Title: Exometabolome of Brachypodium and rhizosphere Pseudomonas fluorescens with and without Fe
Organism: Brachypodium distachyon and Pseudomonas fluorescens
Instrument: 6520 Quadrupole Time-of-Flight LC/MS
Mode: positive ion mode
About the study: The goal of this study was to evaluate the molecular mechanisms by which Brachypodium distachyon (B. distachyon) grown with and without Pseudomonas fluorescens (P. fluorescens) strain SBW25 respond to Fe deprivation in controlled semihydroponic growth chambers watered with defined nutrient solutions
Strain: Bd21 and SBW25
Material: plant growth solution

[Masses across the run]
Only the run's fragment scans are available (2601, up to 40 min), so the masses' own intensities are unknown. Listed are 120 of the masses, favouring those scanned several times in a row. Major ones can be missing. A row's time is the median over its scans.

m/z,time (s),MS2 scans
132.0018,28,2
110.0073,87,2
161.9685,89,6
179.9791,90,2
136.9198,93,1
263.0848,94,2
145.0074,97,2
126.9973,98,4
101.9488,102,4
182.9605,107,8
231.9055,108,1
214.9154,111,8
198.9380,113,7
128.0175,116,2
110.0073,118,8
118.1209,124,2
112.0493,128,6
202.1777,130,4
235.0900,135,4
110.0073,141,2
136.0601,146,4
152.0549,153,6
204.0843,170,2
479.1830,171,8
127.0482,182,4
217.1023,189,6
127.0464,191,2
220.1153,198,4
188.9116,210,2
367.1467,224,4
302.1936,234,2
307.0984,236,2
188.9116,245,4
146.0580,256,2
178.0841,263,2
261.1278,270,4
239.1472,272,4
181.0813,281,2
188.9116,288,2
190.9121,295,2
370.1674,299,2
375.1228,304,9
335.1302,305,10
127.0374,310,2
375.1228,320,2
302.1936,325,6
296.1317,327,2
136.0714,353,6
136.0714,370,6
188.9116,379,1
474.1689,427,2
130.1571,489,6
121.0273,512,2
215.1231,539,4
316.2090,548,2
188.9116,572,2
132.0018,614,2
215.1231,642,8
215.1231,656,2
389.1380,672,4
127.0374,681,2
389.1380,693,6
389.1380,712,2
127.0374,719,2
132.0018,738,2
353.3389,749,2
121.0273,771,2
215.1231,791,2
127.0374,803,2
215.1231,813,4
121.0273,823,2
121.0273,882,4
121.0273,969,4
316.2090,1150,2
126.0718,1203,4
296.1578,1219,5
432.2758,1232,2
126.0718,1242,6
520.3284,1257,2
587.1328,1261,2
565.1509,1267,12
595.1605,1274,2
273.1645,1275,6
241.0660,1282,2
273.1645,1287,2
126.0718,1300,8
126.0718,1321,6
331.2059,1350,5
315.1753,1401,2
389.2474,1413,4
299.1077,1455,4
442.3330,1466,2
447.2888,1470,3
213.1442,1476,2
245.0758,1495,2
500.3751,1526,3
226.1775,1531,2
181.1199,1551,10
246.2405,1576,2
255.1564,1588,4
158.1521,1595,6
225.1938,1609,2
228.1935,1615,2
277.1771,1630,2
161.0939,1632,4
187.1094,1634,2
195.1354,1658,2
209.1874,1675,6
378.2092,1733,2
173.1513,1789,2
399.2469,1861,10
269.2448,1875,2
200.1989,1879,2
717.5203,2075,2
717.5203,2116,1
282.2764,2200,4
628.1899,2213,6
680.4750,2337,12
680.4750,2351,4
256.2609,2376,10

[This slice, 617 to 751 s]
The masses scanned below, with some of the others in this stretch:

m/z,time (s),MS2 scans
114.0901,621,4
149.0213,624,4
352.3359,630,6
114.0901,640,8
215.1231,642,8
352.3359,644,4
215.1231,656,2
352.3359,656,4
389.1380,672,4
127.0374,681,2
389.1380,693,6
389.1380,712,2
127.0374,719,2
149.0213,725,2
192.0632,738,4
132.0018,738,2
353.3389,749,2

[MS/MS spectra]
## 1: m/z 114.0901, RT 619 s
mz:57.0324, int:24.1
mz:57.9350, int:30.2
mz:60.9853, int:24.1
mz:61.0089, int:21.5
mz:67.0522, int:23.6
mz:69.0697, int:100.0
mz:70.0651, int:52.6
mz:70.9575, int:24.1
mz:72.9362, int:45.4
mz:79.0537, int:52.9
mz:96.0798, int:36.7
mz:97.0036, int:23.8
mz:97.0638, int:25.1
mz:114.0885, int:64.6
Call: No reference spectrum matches. Tentative formulas, best first: C6H12NO+, score 0.87. If C6H12NO+: fragment formulas: 97.0638 C6H9O+, 96.0798 C6H10N+, 79.0537 C6H7+, 70.0651 C4H8N+, 69.0697 C5H9+, 57.0324 C3H5O+. Neutral losses: NH3 to 97.0638, H2O to 96.0798, H2O + NH3 to 79.0537, CH3NO to 69.0697.

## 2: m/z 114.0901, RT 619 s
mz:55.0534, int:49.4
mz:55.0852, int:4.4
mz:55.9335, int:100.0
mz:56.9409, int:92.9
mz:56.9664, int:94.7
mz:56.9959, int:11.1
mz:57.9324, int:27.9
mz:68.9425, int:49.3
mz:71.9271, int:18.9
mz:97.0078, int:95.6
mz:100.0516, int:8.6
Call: Tentative composition C6H12NO+. This scan alone may not settle the call. Some main peaks are unassigned, so the spectrum may be mixed.

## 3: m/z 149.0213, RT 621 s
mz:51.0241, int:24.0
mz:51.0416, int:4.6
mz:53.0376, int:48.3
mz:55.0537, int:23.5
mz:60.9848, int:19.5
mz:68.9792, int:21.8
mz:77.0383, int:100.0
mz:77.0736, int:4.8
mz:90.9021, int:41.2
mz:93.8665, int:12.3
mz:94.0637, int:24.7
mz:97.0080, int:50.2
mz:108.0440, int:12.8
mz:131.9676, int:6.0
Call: Tentative composition C8H5O3+. This scan alone may not settle the call.

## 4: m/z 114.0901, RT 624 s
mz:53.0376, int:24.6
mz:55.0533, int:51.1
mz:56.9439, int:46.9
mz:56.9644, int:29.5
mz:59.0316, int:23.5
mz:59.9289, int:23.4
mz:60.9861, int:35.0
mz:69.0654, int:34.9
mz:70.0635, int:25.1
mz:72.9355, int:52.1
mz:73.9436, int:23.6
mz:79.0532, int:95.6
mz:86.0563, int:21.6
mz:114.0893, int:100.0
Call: Tentative composition C6H12NO+. Some main peaks are unassigned, so the spectrum may be mixed.

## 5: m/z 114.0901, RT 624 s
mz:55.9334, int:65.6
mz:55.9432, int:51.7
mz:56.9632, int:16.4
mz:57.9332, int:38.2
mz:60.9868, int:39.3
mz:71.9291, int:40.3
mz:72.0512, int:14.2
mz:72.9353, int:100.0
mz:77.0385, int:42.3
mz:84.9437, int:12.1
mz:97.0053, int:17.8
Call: Likely inorganic or metal-containing ion.

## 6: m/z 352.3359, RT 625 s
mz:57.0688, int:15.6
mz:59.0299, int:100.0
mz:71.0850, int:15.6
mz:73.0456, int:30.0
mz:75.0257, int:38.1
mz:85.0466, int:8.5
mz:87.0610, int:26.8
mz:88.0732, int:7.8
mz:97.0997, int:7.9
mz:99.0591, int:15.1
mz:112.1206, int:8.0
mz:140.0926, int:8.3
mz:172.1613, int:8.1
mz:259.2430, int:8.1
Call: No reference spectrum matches. Formula: undetermined. Small ions: 97.0997 C7H13+, 71.0850 C5H11+, 57.0688 C4H9+.

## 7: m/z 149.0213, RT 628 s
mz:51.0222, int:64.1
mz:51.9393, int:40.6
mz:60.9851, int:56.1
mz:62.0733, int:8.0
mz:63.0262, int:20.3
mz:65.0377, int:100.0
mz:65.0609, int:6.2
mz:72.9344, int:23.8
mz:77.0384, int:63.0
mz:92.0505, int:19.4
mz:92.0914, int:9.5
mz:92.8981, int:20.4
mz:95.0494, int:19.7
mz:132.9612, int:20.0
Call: Tentative composition C8H5O3+. This scan alone may not settle the call.
Assigned peaks:
  77.0384 = C6H5+ (loss of C2O3)
  65.0377 = C5H5+ (loss of C3O3)
  51.0222 = C4H3+ (loss of C4H2O3)

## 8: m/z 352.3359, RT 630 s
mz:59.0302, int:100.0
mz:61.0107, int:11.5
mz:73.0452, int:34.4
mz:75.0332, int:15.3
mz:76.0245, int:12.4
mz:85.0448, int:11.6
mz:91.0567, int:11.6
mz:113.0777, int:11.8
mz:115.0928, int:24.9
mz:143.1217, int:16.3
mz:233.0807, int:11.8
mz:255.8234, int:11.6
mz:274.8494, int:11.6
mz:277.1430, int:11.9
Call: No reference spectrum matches. Formula: undetermined.

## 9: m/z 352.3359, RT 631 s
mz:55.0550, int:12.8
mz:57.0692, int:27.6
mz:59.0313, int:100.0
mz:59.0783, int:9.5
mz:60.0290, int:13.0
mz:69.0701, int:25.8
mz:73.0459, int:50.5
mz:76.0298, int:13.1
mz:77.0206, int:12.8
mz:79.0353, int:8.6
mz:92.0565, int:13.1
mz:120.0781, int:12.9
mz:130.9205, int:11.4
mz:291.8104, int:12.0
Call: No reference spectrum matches. Formula: undetermined. Small ions: 69.0701 C5H9+, 57.0692 C4H9+.

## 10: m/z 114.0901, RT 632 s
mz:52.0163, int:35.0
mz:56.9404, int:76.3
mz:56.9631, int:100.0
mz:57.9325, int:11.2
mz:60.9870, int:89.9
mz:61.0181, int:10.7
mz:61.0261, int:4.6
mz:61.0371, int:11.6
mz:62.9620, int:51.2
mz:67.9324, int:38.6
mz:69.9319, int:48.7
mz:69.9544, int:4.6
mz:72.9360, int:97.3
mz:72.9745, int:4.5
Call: Composition C6H12NO+; not identified further. This scan alone may not settle the call. Some main peaks are unassigned, so the spectrum may be mixed.

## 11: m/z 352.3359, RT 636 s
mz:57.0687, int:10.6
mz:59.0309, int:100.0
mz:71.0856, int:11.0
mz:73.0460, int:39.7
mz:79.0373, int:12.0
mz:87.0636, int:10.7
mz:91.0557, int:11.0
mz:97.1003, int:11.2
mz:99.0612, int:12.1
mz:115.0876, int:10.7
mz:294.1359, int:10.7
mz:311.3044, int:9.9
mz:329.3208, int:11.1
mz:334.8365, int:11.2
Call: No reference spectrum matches. Formula: undetermined. Small ions: 97.1003 C7H13+, 79.0373 C2H7O3+, 71.0856 C5H11+, 57.0687 C4H9+.

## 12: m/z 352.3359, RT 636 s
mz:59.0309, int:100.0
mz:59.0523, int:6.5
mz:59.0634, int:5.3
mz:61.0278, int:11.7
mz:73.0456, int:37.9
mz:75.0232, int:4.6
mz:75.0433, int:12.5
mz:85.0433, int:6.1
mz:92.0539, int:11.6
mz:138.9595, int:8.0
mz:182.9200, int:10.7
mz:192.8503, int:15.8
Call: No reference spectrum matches. Formula: undetermined. Small ions: 75.0433 C3H7O2+, 61.0278 C2H5O2+.

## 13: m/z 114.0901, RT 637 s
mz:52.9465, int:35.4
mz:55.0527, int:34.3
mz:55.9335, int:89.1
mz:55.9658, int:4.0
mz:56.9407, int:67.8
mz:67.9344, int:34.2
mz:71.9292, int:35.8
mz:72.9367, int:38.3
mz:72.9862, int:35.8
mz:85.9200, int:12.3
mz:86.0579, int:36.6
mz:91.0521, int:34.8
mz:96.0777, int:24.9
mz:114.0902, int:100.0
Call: Tentative composition C6H12NO+. Some main peaks are unassigned, so the spectrum may be mixed.

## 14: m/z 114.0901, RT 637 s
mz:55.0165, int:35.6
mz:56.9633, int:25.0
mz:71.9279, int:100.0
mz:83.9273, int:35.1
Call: Composition C6H12NO+; not identified further. This scan alone may not settle the call. Some main peaks are unassigned, so the spectrum may be mixed.

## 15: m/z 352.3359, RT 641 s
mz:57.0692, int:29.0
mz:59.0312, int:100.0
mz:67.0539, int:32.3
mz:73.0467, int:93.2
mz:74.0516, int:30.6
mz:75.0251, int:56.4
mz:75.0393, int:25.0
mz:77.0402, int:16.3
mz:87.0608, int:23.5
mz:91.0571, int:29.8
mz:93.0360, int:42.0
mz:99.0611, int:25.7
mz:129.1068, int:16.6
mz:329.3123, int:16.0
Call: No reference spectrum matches. Formula: undetermined. Small ions: 67.0539 C5H7+, 57.0692 C4H9+.

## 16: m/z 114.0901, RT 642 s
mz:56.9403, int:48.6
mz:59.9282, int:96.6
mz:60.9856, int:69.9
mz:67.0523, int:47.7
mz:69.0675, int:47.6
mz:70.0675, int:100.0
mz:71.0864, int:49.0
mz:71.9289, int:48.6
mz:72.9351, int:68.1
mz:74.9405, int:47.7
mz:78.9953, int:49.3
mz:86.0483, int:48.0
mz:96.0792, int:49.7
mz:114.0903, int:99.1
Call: Tentative composition C6H12NO+. Some main peaks are unassigned, so the spectrum may be mixed.

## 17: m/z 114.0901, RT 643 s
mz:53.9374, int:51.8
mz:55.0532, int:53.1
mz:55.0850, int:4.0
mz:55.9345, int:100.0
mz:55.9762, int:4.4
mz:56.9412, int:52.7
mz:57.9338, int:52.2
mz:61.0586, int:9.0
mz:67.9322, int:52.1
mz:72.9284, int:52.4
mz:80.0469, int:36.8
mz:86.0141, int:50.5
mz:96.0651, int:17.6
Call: Tentative composition C6H12NO+. Some main peaks are unassigned, so the spectrum may be mixed.

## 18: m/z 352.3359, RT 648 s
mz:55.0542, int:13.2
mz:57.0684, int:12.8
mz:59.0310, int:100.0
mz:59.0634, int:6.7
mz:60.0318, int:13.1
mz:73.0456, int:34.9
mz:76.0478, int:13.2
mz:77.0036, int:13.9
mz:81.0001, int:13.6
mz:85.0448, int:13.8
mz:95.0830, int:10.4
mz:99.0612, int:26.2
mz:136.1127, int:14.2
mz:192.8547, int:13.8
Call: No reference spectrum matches. Formula: undetermined. Small ions: 57.0684 C4H9+, 55.0542 C4H7+.

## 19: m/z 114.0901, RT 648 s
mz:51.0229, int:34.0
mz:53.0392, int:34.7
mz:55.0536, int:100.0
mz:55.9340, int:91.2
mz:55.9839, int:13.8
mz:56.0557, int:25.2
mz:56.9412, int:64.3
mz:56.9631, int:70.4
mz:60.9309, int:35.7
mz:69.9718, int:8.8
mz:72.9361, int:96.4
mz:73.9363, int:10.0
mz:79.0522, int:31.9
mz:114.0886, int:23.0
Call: Composition C6H12NO+; not identified further. This scan alone may not settle the call. Some main peaks are unassigned, so the spectrum may be mixed.

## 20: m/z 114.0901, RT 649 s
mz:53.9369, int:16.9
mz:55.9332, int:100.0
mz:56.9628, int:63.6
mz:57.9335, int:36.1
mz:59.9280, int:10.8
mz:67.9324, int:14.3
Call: Likely inorganic or metal-containing ion.

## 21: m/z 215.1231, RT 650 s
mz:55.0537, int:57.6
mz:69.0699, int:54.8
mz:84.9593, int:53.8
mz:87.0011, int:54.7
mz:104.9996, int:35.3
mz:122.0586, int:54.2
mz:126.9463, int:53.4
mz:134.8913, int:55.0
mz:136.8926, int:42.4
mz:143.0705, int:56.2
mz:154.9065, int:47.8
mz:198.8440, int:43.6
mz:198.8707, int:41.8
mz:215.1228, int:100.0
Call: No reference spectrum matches. Formula: undetermined. Small ions: 69.0699 C5H9+.

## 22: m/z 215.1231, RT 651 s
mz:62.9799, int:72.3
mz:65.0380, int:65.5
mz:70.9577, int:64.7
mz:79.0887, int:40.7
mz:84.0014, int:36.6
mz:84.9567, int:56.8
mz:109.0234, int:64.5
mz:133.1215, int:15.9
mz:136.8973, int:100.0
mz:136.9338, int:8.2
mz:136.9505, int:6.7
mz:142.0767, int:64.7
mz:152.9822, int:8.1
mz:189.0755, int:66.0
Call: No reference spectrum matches. Formula: undetermined. Small ions: 133.1215 C7H17O2+.

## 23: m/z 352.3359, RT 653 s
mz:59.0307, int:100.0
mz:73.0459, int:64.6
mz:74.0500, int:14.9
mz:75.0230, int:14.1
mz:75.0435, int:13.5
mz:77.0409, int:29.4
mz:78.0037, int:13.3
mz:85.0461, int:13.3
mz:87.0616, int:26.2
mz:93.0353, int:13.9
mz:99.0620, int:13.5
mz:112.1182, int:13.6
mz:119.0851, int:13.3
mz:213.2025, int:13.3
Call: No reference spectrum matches. Formula: undetermined. Small ions: 119.0851 C9H11+, 75.0435 C3H7O2+.

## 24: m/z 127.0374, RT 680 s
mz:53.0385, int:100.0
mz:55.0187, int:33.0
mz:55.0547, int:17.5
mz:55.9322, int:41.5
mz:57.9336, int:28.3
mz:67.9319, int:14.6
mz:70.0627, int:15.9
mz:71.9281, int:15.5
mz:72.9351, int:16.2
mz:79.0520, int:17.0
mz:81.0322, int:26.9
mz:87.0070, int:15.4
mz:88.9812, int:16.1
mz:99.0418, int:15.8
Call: Tentative composition C6H7O3+.

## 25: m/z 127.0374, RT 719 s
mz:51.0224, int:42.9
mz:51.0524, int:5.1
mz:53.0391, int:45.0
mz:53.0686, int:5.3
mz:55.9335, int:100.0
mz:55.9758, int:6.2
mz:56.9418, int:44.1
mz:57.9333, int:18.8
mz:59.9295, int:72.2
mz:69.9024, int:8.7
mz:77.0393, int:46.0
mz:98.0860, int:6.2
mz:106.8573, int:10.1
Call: Tentative composition C6H7O3+. This scan alone may not settle the call. Some main peaks are unassigned, so the spectrum may be mixed.

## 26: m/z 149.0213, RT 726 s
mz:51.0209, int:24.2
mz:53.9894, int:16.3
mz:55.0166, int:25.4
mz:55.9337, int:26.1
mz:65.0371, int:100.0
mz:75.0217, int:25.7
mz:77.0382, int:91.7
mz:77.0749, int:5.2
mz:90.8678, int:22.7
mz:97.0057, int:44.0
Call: Tentative composition C8H5O3+. This scan alone may not settle the call.
Assigned peaks:
  77.0382 = C6H5+ (loss of C2O3)
  65.0371 = C5H5+ (loss of C3O3)

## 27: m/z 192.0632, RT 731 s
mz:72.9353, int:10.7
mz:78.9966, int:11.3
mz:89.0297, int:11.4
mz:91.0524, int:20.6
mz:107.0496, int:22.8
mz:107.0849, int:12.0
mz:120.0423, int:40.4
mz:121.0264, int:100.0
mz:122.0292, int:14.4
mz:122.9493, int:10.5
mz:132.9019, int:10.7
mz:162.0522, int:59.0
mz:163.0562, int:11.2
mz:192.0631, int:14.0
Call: Tentative composition C10H10NO3+. This scan alone may not settle the call.

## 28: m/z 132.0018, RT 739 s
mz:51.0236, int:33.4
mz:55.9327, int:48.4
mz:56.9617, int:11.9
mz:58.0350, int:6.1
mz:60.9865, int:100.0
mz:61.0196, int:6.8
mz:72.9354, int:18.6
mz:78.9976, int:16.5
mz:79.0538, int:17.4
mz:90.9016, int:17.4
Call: Likely inorganic or metal-containing ion. This scan alone may not settle the call.

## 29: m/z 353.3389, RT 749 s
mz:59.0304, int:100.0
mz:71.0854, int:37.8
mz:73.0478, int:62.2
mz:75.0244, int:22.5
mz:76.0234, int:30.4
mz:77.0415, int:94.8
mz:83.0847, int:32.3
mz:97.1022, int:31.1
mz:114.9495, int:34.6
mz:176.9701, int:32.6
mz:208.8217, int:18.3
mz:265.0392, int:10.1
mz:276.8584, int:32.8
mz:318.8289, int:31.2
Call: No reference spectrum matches. Formula: undetermined. Small ions: 83.0847 C6H11+, 71.0854 C5H11+.

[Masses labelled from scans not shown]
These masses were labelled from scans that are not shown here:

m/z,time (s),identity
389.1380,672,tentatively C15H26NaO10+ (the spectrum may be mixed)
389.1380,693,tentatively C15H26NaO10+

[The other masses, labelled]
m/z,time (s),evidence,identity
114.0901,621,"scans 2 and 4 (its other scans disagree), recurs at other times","tentatively C6H12NO+ (the spectrum may be mixed) (perhaps background, or a peak's tail)"
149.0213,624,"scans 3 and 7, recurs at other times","tentatively C8H5O3+ (perhaps background, or a peak's tail)"
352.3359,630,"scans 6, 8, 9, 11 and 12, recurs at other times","unassigned (perhaps background, or a peak's tail)"
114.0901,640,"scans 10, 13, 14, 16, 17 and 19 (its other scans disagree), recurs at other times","probably C6H12NO+ (the spectrum may be mixed) (perhaps background, or a peak's tail)"
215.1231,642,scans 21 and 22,unassigned
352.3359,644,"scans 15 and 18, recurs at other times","unassigned (perhaps background, or a peak's tail)"
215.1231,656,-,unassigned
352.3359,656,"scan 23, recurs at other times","unassigned (perhaps background, or a peak's tail)"
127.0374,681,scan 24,tentatively C6H7O3+
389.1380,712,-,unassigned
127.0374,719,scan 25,tentatively C6H7O3+ (the spectrum may be mixed)
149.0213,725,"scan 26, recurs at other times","tentatively C8H5O3+ (perhaps background, or a peak's tail)"
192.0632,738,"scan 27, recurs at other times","tentatively C10H10NO3+ (perhaps background, or a peak's tail)"
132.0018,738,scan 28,probably an inorganic or metal-containing ion
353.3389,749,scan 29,unassigned